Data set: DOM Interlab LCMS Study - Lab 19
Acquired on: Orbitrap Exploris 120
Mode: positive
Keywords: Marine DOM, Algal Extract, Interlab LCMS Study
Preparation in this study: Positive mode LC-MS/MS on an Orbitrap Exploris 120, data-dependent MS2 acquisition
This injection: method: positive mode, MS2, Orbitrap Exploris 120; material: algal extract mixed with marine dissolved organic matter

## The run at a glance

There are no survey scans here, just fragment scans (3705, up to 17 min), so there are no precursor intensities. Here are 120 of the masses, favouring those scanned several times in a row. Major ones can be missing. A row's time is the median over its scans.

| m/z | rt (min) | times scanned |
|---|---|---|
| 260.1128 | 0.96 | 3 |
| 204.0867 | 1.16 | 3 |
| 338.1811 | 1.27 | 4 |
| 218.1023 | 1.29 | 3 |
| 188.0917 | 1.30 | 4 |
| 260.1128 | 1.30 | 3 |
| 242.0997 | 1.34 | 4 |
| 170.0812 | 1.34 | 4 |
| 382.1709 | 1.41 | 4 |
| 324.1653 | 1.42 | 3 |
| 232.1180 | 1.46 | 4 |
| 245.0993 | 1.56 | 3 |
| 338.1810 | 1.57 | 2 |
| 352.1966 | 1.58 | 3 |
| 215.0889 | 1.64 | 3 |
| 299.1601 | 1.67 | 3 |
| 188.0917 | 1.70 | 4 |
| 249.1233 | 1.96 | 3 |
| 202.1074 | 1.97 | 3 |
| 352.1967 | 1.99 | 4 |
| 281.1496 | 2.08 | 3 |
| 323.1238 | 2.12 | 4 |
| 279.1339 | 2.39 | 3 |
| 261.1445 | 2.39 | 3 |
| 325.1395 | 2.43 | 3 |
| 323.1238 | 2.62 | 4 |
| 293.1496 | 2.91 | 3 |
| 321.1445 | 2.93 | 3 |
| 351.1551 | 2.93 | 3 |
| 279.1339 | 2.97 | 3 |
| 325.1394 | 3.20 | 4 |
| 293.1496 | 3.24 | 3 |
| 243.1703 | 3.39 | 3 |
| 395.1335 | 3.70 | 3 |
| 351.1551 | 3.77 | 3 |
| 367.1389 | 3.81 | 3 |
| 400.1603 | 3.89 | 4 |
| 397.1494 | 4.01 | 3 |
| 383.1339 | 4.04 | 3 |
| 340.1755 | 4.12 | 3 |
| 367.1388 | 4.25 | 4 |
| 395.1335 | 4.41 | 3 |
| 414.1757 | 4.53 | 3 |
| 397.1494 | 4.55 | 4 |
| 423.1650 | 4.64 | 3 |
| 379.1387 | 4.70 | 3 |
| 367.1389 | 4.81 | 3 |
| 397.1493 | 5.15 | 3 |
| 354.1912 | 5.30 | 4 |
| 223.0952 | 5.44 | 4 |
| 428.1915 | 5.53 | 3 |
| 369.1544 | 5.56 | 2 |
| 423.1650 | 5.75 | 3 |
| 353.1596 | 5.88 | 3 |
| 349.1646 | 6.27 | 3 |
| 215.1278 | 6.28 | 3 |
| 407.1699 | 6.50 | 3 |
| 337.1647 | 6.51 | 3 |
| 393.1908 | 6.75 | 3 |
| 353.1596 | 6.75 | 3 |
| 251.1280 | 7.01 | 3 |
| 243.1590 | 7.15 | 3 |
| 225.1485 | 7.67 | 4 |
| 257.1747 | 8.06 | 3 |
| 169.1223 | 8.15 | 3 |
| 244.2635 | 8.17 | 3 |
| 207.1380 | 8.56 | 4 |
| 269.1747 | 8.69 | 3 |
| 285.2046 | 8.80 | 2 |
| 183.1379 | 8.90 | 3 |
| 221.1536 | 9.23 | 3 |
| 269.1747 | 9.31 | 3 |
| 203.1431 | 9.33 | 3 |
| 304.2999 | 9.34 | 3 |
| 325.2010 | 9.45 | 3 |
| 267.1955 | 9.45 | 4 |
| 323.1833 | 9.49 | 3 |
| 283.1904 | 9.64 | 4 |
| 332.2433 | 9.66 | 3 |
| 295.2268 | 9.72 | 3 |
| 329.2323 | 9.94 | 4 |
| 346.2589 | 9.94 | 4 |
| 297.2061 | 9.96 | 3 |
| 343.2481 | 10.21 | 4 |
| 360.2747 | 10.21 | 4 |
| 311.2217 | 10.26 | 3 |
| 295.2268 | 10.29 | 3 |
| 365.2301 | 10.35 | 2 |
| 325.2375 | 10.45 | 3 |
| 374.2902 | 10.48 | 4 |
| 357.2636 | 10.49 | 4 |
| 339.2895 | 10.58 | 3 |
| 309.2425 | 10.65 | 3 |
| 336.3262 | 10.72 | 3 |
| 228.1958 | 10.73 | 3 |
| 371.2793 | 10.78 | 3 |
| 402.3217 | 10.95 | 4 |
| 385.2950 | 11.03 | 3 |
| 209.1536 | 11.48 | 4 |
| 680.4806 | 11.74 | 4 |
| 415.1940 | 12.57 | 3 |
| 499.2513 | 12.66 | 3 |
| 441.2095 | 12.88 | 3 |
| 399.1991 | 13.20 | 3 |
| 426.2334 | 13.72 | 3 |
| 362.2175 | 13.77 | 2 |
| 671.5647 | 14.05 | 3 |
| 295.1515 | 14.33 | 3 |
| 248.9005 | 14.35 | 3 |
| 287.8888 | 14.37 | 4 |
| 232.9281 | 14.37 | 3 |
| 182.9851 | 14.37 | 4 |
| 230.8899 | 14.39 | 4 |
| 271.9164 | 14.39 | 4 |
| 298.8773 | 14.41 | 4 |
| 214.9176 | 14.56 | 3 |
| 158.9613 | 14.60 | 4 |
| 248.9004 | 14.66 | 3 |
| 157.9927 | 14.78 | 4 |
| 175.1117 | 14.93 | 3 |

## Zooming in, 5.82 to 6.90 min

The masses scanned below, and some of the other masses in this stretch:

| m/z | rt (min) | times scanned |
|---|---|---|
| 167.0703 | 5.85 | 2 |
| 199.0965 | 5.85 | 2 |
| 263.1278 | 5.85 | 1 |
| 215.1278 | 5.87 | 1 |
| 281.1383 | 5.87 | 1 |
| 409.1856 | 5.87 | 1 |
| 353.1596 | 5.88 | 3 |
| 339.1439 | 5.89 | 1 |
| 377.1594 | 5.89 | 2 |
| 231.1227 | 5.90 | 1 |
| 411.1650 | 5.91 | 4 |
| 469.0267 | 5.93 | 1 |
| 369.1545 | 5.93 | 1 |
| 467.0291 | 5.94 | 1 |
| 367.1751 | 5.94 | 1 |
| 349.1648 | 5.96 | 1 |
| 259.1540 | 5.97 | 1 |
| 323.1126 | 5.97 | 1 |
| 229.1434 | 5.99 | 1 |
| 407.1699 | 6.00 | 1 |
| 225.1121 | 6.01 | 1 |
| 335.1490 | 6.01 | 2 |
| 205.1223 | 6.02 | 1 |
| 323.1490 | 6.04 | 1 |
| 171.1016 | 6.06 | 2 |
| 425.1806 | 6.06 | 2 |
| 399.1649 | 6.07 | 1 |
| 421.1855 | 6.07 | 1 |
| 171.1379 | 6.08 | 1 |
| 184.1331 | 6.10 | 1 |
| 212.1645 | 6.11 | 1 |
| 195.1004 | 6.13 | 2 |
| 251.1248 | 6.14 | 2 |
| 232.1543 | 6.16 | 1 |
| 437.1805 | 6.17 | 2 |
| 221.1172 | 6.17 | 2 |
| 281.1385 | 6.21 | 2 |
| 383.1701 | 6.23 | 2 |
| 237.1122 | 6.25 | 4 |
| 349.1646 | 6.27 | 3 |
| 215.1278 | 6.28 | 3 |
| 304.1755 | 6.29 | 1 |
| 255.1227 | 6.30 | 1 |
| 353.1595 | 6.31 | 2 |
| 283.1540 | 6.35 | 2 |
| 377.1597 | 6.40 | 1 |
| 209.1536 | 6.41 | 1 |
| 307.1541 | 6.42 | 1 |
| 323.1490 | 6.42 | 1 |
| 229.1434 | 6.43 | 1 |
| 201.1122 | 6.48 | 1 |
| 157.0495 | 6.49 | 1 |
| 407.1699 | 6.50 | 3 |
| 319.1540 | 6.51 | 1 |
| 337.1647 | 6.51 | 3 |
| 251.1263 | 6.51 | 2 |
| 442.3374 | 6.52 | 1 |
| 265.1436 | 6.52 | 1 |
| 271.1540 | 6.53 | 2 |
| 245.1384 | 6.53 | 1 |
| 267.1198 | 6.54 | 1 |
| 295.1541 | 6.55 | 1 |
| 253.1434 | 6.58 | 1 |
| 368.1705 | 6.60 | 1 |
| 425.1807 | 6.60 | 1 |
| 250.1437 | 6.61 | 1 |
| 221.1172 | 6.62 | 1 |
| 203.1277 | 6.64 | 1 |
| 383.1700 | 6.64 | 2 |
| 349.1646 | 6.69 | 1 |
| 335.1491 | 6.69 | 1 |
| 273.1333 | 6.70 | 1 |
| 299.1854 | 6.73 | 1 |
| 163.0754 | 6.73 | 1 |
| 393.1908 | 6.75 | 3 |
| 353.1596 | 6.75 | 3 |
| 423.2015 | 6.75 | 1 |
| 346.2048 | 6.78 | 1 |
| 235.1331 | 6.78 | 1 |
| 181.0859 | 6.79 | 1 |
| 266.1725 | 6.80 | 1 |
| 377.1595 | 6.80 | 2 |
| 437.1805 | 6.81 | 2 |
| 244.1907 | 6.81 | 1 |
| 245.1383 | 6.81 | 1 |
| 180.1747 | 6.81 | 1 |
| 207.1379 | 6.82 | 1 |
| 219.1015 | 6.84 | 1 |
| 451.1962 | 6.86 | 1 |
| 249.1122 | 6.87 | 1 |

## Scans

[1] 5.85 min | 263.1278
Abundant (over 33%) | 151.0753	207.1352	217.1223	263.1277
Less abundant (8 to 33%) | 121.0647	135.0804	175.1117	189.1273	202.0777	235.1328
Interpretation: The ion is C15H19O4+. Estimated probability 1.00.
Annotated peaks: 263.1277 precursor; 235.1328 C14H19O3+ loss of CO; 217.1223 C14H17O2+ loss of CH2O2; 189.1273 C13H17O+ loss of C2H2O3; 175.1117 C12H15O+ loss of C3H4O3; 151.0753 C9H11O2+ loss of C6H8O2; 135.0804 C9H11O+ loss of C6H8O3; 121.0647 C8H9O+ loss of C7H10O3

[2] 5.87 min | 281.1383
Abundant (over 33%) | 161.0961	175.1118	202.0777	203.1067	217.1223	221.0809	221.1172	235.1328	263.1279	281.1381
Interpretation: The ion is C15H21O5+. Estimated probability 1.00.
Annotated peaks: 281.1381 precursor; 263.1279 C15H19O4+ loss of H2O; 235.1328 C14H19O3+ loss of CH2O2; 221.1172 C13H17O3+ loss of C2H4O2; 221.0809 C12H13O4+ loss of C3H8O; 217.1223 C14H17O2+ loss of CH2O2 + H2O; 203.1067 C13H15O2+ loss of C2H6O3; 175.1118 C12H15O+ loss of C3H6O4; 161.0961 C11H13O+ loss of C4H8O4

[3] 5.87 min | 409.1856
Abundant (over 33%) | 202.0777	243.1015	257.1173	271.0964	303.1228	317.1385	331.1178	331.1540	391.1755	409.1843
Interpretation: C21H29O8+; most likely C21H28O8 as [M+H]+. No structure assigned. Estimated probability 0.94.
Annotated peaks: 409.1843 precursor; 391.1755 C21H27O7+ loss of H2O; 331.1540 C19H23O5+ loss of C2H6O3; 331.1178 C18H19O6+; 317.1385 C18H21O5+ loss of C3H8O3; 303.1228 C17H19O5+ loss of C4H10O3; 257.1173 C16H17O3+ loss of C5H12O5; 243.1015 C15H15O3+ loss of C6H14O5

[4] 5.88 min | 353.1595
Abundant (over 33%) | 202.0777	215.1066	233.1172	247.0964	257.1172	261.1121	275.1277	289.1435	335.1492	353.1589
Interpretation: C18H25O7+; most likely C18H24O7 as [M+H]+. No structure assigned. Estimated probability 0.93.
Annotated peaks: 353.1589 precursor; 335.1492 C18H23O6+ loss of H2O; 289.1435 C17H21O4+ loss of CH2O2 + H2O; 275.1277 C16H19O4+ loss of C2H6O3; 261.1121 C15H17O4+ loss of C3H8O3; 257.1172 C16H17O3+; 247.0964 C14H15O4+ loss of C4H10O3; 233.1172 C14H17O3+ loss of C4H8O4; 215.1066 C14H15O2+ loss of C4H10O5

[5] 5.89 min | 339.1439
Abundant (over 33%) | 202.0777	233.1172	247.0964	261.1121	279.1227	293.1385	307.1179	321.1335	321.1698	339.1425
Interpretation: C17H23O7+; most likely C17H22O7 as [M+H]+. No structure assigned. Estimated probability 0.96.
Annotated peaks: 339.1425 precursor; 321.1335 C17H21O6+ loss of H2O; 307.1179 C16H19O6+ loss of CH4O; 293.1385 C16H21O5+ loss of CH2O2; 279.1227 C15H19O5+ loss of C2H4O2; 261.1121 C15H17O4+ loss of C2H6O3; 247.0964 C14H15O4+ loss of C3H8O3; 233.1172 C14H17O3+ loss of C3H6O4

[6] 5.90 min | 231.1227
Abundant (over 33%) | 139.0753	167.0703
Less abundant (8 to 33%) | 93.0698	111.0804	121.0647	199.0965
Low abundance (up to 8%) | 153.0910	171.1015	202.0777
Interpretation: C11H19O5+; most likely C11H18O5 as [M+H]+. No structure assigned. Estimated probability 0.99.
Ranked candidates for C11H18O5 [M+H]+: dimethyl 4-oxononanedioate, COC(=O)CCCCC(=O)CCC(=O)OC: 0.18; not listed: 0.82
Annotated peaks: 199.0965 C10H15O4+ loss of CH4O; 171.1015 C9H15O3+ loss of C2H4O2; 167.0703 C9H11O3+; 153.0910 C9H13O2+ loss of C2H6O3; 139.0753 C8H11O2+ loss of C3H8O3; 121.0647 C8H9O+; 111.0804 C7H11O+ loss of C4H8O4; 93.0698 C7H9+ loss of C4H10O5

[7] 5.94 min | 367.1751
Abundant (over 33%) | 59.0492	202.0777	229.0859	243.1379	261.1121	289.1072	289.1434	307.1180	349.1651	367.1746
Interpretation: C19H27O7+; most likely C19H26O7 as [M+H]+. No structure assigned. Estimated probability 0.89.
Annotated peaks: 367.1746 precursor; 349.1651 C19H25O6+ loss of H2O; 307.1180 C16H19O6+ loss of C3H8O; 289.1434 C17H21O4+ loss of C2H6O3; 289.1072 C16H17O5+; 261.1121 C15H17O4+ loss of C4H10O3; 243.1379 C16H19O2+ loss of C3H8O5; 59.0492 C3H7O+

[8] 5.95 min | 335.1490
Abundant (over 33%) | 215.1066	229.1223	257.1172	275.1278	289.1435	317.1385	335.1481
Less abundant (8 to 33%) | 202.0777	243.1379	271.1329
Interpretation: The ion is C18H23O6+. Estimated probability 1.00.
Annotated peaks: 335.1481 precursor; 317.1385 C18H21O5+ loss of H2O; 289.1435 C17H21O4+ loss of CH2O2; 275.1278 C16H19O4+ loss of C2H4O2; 271.1329 C17H19O3+ loss of CH2O2 + H2O; 257.1172 C16H17O3+ loss of C2H6O3; 243.1379 C16H19O2+ loss of C2H4O4; 229.1223 C15H17O2+ loss of C3H6O4; 215.1066 C14H15O2+ loss of C4H8O4

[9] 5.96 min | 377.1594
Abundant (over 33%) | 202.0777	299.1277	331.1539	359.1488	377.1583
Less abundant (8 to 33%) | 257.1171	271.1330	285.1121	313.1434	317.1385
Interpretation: The ion is C20H25O7+. Estimated probability 1.00.
Annotated peaks: 377.1583 precursor; 359.1488 C20H23O6+ loss of H2O; 331.1539 C19H23O5+ loss of CH2O2; 317.1385 C18H21O5+ loss of C2H4O2; 313.1434 C19H21O4+ loss of CH2O2 + H2O; 299.1277 C18H19O4+ loss of C2H6O3; 285.1121 C17H17O4+ loss of C3H8O3; 271.1330 C17H19O3+ loss of C3H6O4; 257.1171 C16H17O3+ loss of C4H8O4

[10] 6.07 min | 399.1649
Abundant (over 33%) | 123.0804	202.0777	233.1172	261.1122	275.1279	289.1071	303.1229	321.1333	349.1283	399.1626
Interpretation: Tentative composition C19H27O9+. Estimated probability 0.78.
Annotated peaks: 399.1626 precursor; 349.1283 C18H21O7+; 321.1333 C17H21O6+ loss of C2H6O3; 303.1229 C17H19O5+; 289.1071 C16H17O5+; 275.1279 C16H19O4+ loss of C3H8O5; 261.1122 C15H17O4+ loss of C4H10O5; 233.1172 C14H17O3+ loss of C5H10O6

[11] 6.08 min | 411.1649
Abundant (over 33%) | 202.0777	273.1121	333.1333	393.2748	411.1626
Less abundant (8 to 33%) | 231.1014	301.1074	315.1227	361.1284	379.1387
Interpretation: C20H27O9+; most likely C20H26O9 as [M+H]+. No structure assigned. Estimated probability 0.89.
Annotated peaks: 411.1626 precursor; 379.1387 C19H23O8+ loss of CH4O; 361.1284 C19H21O7+; 333.1333 C18H21O6+ loss of C2H6O3; 315.1227 C18H19O5+; 301.1074 C17H17O5+; 273.1121 C16H17O4+ loss of C4H10O5; 231.1014 C14H15O3+ loss of C6H12O6

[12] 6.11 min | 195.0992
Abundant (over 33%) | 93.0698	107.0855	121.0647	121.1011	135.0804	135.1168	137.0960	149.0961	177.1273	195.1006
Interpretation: Tentative composition C9H16NaO3+. The call may need more than this one scan. Estimated probability 0.73.
Annotated peaks: 195.1006 precursor; 137.0960 C9H13O+; 135.0804 C9H11O+; 121.0647 C8H9O+; 107.0855 C8H11+; 93.0698 C7H9+

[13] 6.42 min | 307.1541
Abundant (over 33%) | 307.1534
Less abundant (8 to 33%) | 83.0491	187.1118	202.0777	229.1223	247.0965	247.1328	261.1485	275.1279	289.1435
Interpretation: The ion is C17H23O5+. Estimated probability 1.00.
Annotated peaks: 307.1534 precursor; 289.1435 C17H21O4+ loss of H2O; 275.1279 C16H19O4+ loss of CH4O; 261.1485 C16H21O3+ loss of CH2O2; 247.1328 C15H19O3+ loss of C2H4O2; 247.0965 C14H15O4+ loss of C3H8O; 229.1223 C15H17O2+ loss of C2H6O3; 187.1118 C13H15O+ loss of C4H8O4; 83.0491 C5H7O+

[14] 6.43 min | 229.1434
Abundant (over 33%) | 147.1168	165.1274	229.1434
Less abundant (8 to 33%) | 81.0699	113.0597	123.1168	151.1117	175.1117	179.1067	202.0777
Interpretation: C12H21O4+; most likely C12H20O4 as [M+H]+. No structure assigned. Estimated probability 0.95.
Annotated peaks: 229.1434 precursor; 179.1067 C11H15O2+; 175.1117 C12H15O+ loss of 3 H2O; 165.1274 C11H17O+ loss of CH2O2 + H2O; 151.1117 C10H15O+ loss of C2H6O3; 147.1168 C11H15+; 123.1168 C9H15+ loss of C3H6O4; 113.0597 C6H9O2+ loss of C6H12O2; 81.0699 C6H9+ loss of C6H12O4

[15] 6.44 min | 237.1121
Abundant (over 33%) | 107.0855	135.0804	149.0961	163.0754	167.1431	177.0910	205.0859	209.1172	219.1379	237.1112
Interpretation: The ion is C13H17O4+. Estimated probability 1.00.
Annotated peaks: 237.1112 precursor; 209.1172 C12H17O3+ loss of CO; 205.0859 C12H13O3+ loss of CH4O; 177.0910 C11H13O2+ loss of C2H4O2; 163.0754 C10H11O2+ loss of C3H6O2; 149.0961 C10H13O+ loss of C3H4O3; 135.0804 C9H11O+ loss of C4H6O3; 107.0855 C8H11+ loss of C5H6O4

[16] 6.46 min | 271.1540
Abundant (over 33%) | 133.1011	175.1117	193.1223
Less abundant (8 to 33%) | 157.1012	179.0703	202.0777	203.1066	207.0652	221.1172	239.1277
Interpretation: C14H23O5+; most likely C14H22O5 as [M+H]+. No structure assigned. Estimated probability 0.97.
Annotated peaks: 239.1277 C13H19O4+ loss of CH4O; 221.1172 C13H17O3+; 203.1066 C13H15O2+; 193.1223 C12H17O2+ loss of C2H6O3; 175.1117 C12H15O+; 157.1012 C12H13+; 133.1011 C10H13+ loss of C4H10O5

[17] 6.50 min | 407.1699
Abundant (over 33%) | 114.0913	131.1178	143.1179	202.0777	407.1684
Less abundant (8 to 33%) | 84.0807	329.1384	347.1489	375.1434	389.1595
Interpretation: Precursor loses H2O to 389.1595, CH4O to 375.1434, C2H4O2 to 347.1489. Small ions: 143.1179 C7H15N2O+, 131.1178 C6H15N2O+, 114.0913 C6H12NO+, 84.0807 C5H10N+. No formula scored well. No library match.

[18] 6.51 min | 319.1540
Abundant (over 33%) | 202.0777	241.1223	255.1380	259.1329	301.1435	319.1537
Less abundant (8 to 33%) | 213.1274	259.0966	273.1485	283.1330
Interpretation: The ion is C18H23O5+. Estimated probability 1.00.
Annotated peaks: 319.1537 precursor; 301.1435 C18H21O4+ loss of H2O; 283.1330 C18H19O3+ loss of 2 H2O; 273.1485 C17H21O3+ loss of CH2O2; 259.1329 C16H19O3+ loss of C2H4O2; 259.0966 C15H15O4+ loss of C3H8O; 255.1380 C17H19O2+ loss of CH2O2 + H2O; 241.1223 C16H17O2+ loss of C2H6O3; 213.1274 C15H17O+ loss of C3H6O4

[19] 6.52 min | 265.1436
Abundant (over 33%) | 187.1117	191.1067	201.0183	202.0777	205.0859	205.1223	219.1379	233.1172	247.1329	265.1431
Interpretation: The ion is C15H21O4+. Estimated probability 1.00.
Annotated peaks: 265.1431 precursor; 247.1329 C15H19O3+ loss of H2O; 233.1172 C14H17O3+ loss of CH4O; 219.1379 C14H19O2+ loss of CH2O2; 205.1223 C13H17O2+ loss of C2H4O2; 205.0859 C12H13O3+ loss of C3H8O; 191.1067 C12H15O2+ loss of C3H6O2; 187.1117 C13H15O+ loss of C2H6O3

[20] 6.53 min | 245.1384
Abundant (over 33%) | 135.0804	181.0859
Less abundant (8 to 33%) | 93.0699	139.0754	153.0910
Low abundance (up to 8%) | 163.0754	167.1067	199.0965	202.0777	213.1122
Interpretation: C12H21O5+; most likely C12H20O5 as [M+H]+. No structure assigned. Estimated probability 0.98.
Annotated peaks: 213.1122 C11H17O4+ loss of CH4O; 199.0965 C10H15O4+ loss of C2H6O; 181.0859 C10H13O3+; 163.0754 C10H11O2+; 153.0910 C9H13O2+ loss of C3H8O3; 139.0754 C8H11O2+ loss of C4H10O3; 135.0804 C9H11O+; 93.0699 C7H9+ loss of C5H12O5

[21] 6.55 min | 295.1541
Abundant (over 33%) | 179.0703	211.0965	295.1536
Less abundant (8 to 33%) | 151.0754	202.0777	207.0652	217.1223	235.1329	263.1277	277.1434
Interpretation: C16H23O5+; most likely C16H22O5 as [M+H]+. No structure assigned. Estimated probability 0.77.
Annotated peaks: 295.1536 precursor; 277.1434 C16H21O4+ loss of H2O; 263.1277 C15H19O4+ loss of CH4O; 235.1329 C14H19O3+ loss of C2H4O2; 217.1223 C14H17O2+ loss of C2H6O3; 211.0965 C11H15O4+ loss of C5H8O; 207.0652 C11H11O4+ loss of C5H12O; 179.0703 C10H11O3+ loss of C6H12O2; 151.0754 C9H11O2+ loss of C7H12O3

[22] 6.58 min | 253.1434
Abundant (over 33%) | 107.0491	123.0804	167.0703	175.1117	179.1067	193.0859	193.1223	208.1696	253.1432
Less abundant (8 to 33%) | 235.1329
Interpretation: The ion is C14H21O4+. Estimated probability 1.00.
Annotated peaks: 253.1432 precursor; 235.1329 C14H19O3+ loss of H2O; 193.1223 C12H17O2+ loss of C2H4O2; 193.0859 C11H13O3+ loss of C3H8O; 179.1067 C11H15O2+ loss of C3H6O2; 175.1117 C12H15O+ loss of C2H6O3; 167.0703 C9H11O3+ loss of C5H10O; 107.0491 C7H7O+ loss of C7H14O3

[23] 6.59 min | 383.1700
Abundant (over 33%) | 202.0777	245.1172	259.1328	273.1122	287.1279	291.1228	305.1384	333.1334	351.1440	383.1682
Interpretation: C19H27O8+; most likely C19H26O8 as [M+H]+. No structure assigned. Estimated probability 0.95.
Annotated peaks: 383.1682 precursor; 351.1440 C18H23O7+ loss of CH4O; 333.1334 C18H21O6+; 305.1384 C17H21O5+ loss of C2H6O3; 291.1228 C16H19O5+ loss of C3H8O3; 287.1279 C17H19O4+; 273.1122 C16H17O4+; 259.1328 C16H19O3+ loss of C3H8O5; 245.1172 C15H17O3+ loss of C4H10O5

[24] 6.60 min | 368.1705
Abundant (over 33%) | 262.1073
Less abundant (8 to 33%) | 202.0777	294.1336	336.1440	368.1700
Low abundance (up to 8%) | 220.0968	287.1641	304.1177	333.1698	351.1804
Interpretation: Tentative composition C18H26NO7+. Estimated probability 0.62.
Annotated peaks: 368.1700 precursor; 336.1440 C17H22NO6+ loss of CH4O; 304.1177 C16H18NO5+; 294.1336 C15H20NO5+ loss of C3H6O2; 262.1073 C14H16NO4+ loss of C4H10O3; 220.0968 C12H14NO3+ loss of C6H12O4

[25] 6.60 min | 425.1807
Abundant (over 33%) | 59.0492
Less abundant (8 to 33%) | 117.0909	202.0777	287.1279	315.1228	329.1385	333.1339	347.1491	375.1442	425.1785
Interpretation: C21H29O9+; most likely C21H28O9 as [M+H]+. No structure assigned. Estimated probability 0.85.
Annotated peaks: 425.1785 precursor; 375.1442 C20H23O7+; 347.1491 C19H23O6+ loss of C2H6O3; 333.1339 C18H21O6+ loss of C3H8O3; 329.1385 C19H21O5+; 315.1228 C18H19O5+; 287.1279 C17H19O4+ loss of C4H10O5; 117.0909 C6H13O2+; 59.0492 C3H7O+

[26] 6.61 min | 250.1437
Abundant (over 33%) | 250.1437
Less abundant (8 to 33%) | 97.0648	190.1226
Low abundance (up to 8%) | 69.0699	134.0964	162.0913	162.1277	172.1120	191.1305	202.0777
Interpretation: The ion is C14H20NO3+. Estimated probability 1.00.
Annotated peaks: 250.1437 precursor; 191.1305 C12H17NO+•; 190.1226 C12H16NO+ loss of C2H4O2; 172.1120 C12H14N+ loss of C2H6O3; 162.1277 C11H16N+ loss of C3H4O3; 162.0913 C10H12NO+ loss of C4H8O2; 134.0964 C9H12N+ loss of C5H8O3; 97.0648 C6H9O+ loss of C8H11NO2; 69.0699 C5H9+ loss of C9H11NO3

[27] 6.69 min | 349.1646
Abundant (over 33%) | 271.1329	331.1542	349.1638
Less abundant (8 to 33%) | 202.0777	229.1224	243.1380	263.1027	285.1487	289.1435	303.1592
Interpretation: The ion is C19H25O6+. Estimated probability 1.00.
Annotated peaks: 349.1638 precursor; 331.1542 C19H23O5+ loss of H2O; 303.1592 C18H23O4+ loss of CH2O2; 289.1435 C17H21O4+ loss of C2H4O2; 285.1487 C18H21O3+ loss of CH2O2 + H2O; 271.1329 C17H19O3+ loss of C2H6O3; 243.1380 C16H19O2+ loss of C3H6O4; 229.1224 C15H17O2+ loss of C4H8O4

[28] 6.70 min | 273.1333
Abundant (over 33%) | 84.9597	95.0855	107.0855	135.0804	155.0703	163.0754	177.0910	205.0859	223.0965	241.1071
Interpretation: C13H21O6+; most likely C13H20O6 as [M+H]+. No structure assigned. Estimated probability 0.96.
Annotated peaks: 241.1071 C12H17O5+ loss of CH4O; 223.0965 C12H15O4+; 205.0859 C12H13O3+; 177.0910 C11H13O2+; 163.0754 C10H11O2+; 155.0703 C8H11O3+ loss of C5H10O3; 135.0804 C9H11O+ loss of C4H10O5; 107.0855 C8H11+ loss of C5H10O6; 95.0855 C7H11+ loss of C6H10O6

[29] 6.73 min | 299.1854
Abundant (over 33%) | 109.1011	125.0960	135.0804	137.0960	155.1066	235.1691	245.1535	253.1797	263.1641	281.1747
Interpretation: The ion is C16H27O5+. Estimated probability 1.00.
Annotated peaks: 281.1747 C16H25O4+ loss of H2O; 263.1641 C16H23O3+ loss of 2 H2O; 253.1797 C15H25O3+ loss of CH2O2; 245.1535 C16H21O2+ loss of 3 H2O; 235.1691 C15H23O2+ loss of CH2O2 + H2O; 155.1066 C9H15O2+ loss of C7H12O3; 137.0960 C9H13O+ loss of C7H14O4; 135.0804 C9H11O+ loss of C7H16O4; 125.0960 C8H13O+ loss of C8H14O4; 109.1011 C8H13+ loss of C8H14O5

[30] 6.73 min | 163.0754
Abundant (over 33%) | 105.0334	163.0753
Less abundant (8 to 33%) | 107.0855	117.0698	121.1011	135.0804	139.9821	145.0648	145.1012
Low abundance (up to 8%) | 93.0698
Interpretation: The ion is C10H11O2+. Estimated probability 1.00.
Annotated peaks: 163.0753 precursor; 145.0648 C10H9O+ loss of H2O; 135.0804 C9H11O+ loss of CO; 117.0698 C9H9+ loss of CH2O2; 107.0855 C8H11+ loss of C2O2; 105.0334 C7H5O+ loss of C3H6O; 93.0698 C7H9+ loss of C3H2O2

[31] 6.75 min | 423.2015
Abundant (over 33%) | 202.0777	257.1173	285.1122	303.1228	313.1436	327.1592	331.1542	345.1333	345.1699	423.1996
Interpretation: Tentative composition C22H31O8+. Estimated probability 0.89.
Annotated peaks: 423.1996 precursor; 345.1699 C20H25O5+ loss of C2H6O3; 345.1333 C19H21O6+; 331.1542 C19H23O5+ loss of C3H8O3; 327.1592 C20H23O4+; 313.1436 C19H21O4+; 303.1228 C17H19O5+ loss of C5H12O3; 257.1173 C16H17O3+ loss of C6H14O5

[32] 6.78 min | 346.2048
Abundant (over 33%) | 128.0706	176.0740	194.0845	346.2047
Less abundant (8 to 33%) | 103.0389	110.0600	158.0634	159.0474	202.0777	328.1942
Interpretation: Tentative composition C17H32NO4S+. Estimated probability 0.87.
Annotated peaks: 346.2047 precursor; 328.1942 C17H30NO3S+ loss of H2O; 194.0845 C7H16NO3S+ loss of C10H16O; 176.0740 C7H14NO2S+ loss of C10H18O2; 159.0474 C7H11O2S+ loss of C10H21NO2; 158.0634 C7H12NOS+ loss of C10H20O3; 128.0706 C6H10NO2+; 110.0600 C6H8NO+; 103.0389 C4H7O3+

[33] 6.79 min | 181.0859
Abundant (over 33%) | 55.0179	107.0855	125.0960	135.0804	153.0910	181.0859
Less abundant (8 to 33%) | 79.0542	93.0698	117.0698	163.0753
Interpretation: The ion is C10H13O3+. Estimated probability 1.00.
Annotated peaks: 181.0859 precursor; 163.0753 C10H11O2+ loss of H2O; 153.0910 C9H13O2+ loss of CO; 135.0804 C9H11O+ loss of CH2O2; 125.0960 C8H13O+ loss of C2O2; 117.0698 C9H9+ loss of CH2O2 + H2O; 107.0855 C8H11+ loss of C2H2O3; 93.0698 C7H9+ loss of C3H4O3; 79.0542 C6H7+ loss of C4H6O3; 55.0179 C3H3O+ loss of C7H10O2

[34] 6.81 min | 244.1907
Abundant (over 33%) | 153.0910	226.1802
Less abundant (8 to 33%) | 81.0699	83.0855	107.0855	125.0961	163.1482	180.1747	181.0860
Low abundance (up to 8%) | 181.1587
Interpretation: C13H26NO3+; most likely C13H25NO3 as [M+H]+. No structure assigned. Estimated probability 0.95. Class: Fatty Acyls.
Ranked candidates for C13H25NO3 [M+H]+: 13-amino-13-oxotridecanoic acid, NC(=O)CCCCCCCCCCCC(=O)O (in silico): 0.21; not listed: 0.79
Annotated peaks: 226.1802 C13H24NO2+ loss of H2O; 181.1587 C12H21O+ loss of CH5NO2; 180.1747 C12H22N+ loss of CH2O2 + H2O; 163.1482 C12H19+; 125.0961 C8H13O+ loss of C5H13NO2; 107.0855 C8H11+; 83.0855 C6H11+ loss of C7H15NO3; 81.0699 C6H9+ loss of C7H17NO3

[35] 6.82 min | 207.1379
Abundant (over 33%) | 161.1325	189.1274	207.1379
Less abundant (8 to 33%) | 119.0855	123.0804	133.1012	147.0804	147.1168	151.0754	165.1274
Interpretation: The ion is C13H19O2+. Estimated probability 1.00.
Annotated peaks: 207.1379 precursor; 189.1274 C13H17O+ loss of H2O; 165.1274 C11H17O+ loss of C2H2O; 161.1325 C12H17+ loss of CH2O2; 151.0754 C9H11O2+ loss of C4H8; 147.1168 C11H15+ loss of C2H4O2; 147.0804 C10H11O+ loss of C3H8O; 133.1012 C10H13+ loss of C3H6O2; 119.0855 C9H11+ loss of C4H8O2

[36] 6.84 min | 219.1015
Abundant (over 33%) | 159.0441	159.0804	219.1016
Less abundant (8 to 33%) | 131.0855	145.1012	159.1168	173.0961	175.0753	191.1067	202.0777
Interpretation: The ion is C13H15O3+. Estimated probability 1.00.
Annotated peaks: 219.1016 precursor; 191.1067 C12H15O2+ loss of CO; 175.0753 C11H11O2+ loss of C2H4O; 173.0961 C12H13O+ loss of CH2O2; 159.0804 C11H11O+ loss of C2H4O2; 159.0441 C10H7O2+ loss of C3H8O; 145.1012 C11H13+ loss of C2H2O3; 131.0855 C10H11+ loss of C3H4O3

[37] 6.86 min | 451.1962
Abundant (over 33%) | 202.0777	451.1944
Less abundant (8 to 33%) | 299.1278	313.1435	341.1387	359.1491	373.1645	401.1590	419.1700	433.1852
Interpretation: The ion is C23H31O9+. Estimated probability 0.97.
Annotated peaks: 451.1944 precursor; 433.1852 C23H29O8+ loss of H2O; 419.1700 C22H27O8+ loss of CH4O; 401.1590 C22H25O7+; 373.1645 C21H25O6+ loss of C2H6O3; 359.1491 C20H23O6+ loss of C3H8O3; 341.1387 C20H21O5+; 313.1435 C19H21O4+ loss of C4H10O5; 299.1278 C18H19O4+ loss of C5H12O5

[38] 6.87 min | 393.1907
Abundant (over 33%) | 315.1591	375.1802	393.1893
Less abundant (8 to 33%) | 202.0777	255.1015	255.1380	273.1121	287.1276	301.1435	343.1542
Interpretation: C21H29O7+; most likely C21H28O7 as [M+H]+. No structure assigned. Estimated probability 0.76.
Annotated peaks: 393.1893 precursor; 375.1802 C21H27O6+ loss of H2O; 343.1542 C20H23O5+; 315.1591 C19H23O4+ loss of C2H6O3; 301.1435 C18H21O4+ loss of C3H8O3; 287.1276 C17H19O4+ loss of C4H10O3; 273.1121 C16H17O4+ loss of C5H12O3; 255.1380 C17H19O2+ loss of C4H10O5

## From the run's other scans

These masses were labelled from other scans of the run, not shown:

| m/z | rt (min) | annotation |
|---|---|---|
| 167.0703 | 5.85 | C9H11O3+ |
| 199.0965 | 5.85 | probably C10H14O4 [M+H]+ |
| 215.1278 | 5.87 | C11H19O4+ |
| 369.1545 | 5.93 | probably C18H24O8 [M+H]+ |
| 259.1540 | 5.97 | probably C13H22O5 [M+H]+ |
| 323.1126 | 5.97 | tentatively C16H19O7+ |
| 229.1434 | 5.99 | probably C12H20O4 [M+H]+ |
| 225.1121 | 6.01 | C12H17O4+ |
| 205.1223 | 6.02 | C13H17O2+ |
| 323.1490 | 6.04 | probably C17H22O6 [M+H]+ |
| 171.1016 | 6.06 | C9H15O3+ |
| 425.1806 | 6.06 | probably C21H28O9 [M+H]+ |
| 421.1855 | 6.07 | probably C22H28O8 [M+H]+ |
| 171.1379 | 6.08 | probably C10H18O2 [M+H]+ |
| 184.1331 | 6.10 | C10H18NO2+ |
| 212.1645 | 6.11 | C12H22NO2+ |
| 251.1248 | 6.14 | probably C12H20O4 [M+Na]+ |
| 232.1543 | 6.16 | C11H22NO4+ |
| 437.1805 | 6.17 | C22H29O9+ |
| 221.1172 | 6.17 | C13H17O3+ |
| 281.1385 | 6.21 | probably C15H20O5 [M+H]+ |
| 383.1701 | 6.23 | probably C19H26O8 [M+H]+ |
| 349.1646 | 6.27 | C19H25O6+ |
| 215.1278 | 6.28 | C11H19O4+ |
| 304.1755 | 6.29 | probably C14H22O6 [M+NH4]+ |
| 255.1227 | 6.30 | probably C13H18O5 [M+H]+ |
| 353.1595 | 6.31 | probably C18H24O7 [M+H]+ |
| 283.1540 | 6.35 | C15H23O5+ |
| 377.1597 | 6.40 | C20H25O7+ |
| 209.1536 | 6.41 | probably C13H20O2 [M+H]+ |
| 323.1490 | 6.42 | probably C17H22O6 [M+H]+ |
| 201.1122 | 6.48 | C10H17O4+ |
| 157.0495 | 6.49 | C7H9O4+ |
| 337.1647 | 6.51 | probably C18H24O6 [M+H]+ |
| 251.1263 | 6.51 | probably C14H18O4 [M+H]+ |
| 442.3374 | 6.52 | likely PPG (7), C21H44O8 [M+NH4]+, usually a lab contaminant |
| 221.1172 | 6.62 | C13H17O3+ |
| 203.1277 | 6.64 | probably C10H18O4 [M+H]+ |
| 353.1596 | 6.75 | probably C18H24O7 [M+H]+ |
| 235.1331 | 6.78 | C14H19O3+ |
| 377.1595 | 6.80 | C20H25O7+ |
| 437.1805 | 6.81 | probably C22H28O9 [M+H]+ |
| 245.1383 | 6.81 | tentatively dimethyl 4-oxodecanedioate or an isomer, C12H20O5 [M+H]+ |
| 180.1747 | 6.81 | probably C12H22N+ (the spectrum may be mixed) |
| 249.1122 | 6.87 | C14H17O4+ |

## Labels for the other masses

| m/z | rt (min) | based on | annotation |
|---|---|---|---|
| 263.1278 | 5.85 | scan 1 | C15H19O4+ |
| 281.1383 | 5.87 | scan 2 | C15H21O5+ |
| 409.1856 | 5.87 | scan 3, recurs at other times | probably C21H28O8 [M+H]+ (perhaps background, or a peak's tail) |
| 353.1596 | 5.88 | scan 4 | probably C18H24O7 [M+H]+ |
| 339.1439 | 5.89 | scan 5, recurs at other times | probably C17H22O7 [M+H]+ (perhaps background, or a peak's tail) |
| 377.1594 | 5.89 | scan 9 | C20H25O7+ |
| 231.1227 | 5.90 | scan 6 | probably C11H18O5 [M+H]+ |
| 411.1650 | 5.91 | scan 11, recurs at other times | probably C20H26O9 [M+H]+ (perhaps background, or a peak's tail) |
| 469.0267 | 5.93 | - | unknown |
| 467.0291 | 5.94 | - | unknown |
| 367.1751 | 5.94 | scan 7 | probably C19H26O7 [M+H]+ |
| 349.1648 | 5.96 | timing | probably [M+H-H2O]+ of the molecule that gives 367.1751 (C19H26O7) |
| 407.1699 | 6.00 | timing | probably [M+H-H2O]+ of the molecule that gives 425.1806 (C21H28O9) |
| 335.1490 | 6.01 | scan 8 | C18H23O6+ |
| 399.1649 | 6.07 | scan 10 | tentatively C19H27O9+ |
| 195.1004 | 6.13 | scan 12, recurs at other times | tentatively C9H16NaO3+ (perhaps background, or a peak's tail) |
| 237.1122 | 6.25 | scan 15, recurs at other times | C13H17O4+ (perhaps background, or a peak's tail) |
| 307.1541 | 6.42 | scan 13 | C17H23O5+ |
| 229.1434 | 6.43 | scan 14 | probably C12H20O4 [M+H]+ |
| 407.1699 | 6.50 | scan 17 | unknown |
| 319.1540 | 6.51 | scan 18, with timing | probably [M+H-H2O]+ of the molecule that gives 337.1647 (C18H24O6) |
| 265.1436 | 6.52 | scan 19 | C15H21O4+ |
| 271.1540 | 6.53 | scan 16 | probably C14H22O5 [M+H]+ |
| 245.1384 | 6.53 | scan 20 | probably C12H20O5 [M+H]+ |
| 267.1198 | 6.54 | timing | probably [M+Na]+ of the molecule that gives 245.1384 (C12H20O5) |
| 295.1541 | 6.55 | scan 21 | probably C16H22O5 [M+H]+ |
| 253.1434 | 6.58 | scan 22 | C14H21O4+ |
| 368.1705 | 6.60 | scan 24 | tentatively C18H26NO7+ |
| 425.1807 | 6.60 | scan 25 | probably C21H28O9 [M+H]+ |
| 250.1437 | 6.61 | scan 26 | C14H20NO3+ |
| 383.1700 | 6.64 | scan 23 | probably C19H26O8 [M+H]+ |
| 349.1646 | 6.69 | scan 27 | C19H25O6+ |
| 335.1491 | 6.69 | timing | probably [M+H-H2O]+ of the molecule that gives 353.1596 (C18H24O7) |
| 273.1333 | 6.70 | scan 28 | probably C13H20O6 [M+H]+ |
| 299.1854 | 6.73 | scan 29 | C16H27O5+ |
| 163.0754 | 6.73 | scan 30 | C10H11O2+ |
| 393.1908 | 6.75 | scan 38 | probably C21H28O7 [M+H]+ |
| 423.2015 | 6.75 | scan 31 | tentatively C22H31O8+ |
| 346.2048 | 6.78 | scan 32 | tentatively C17H32NO4S+ |
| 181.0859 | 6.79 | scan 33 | C10H13O3+ |
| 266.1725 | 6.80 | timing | probably [M+Na]+ of the molecule that gives 244.1907 (C13H25NO3) |
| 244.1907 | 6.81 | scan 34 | probably C13H25NO3 [M+H]+ |
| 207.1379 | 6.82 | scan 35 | C13H19O2+ |
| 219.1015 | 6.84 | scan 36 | C13H15O3+ |
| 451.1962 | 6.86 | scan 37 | C23H31O9+ |

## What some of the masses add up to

- At 5.94 min, 2 masses probably come from one molecule, C19H26O7: 367.1751 [M+H]+ and 349.1648 [M+H-H2O]+.
- At 6.06 min, 2 masses probably come from one molecule, C21H28O9: 425.1806 [M+H]+ and 407.1699 [M+H-H2O]+.
- At 6.51 min, 2 masses probably come from one molecule, C18H24O6: 337.1647 [M+H]+ and 319.1540 [M+H-H2O]+.
- At 6.53 min, 2 masses probably come from one molecule, C12H20O5: 245.1384 [M+H]+ and 267.1198 [M+Na]+.
- At 6.75 min, 2 masses probably come from one molecule, C18H24O7: 353.1596 [M+H]+ and 335.1491 [M+H-H2O]+.
- At 6.81 min, 2 masses probably come from one molecule, C13H25NO3: 244.1907 [M+H]+ and 266.1725 [M+Na]+.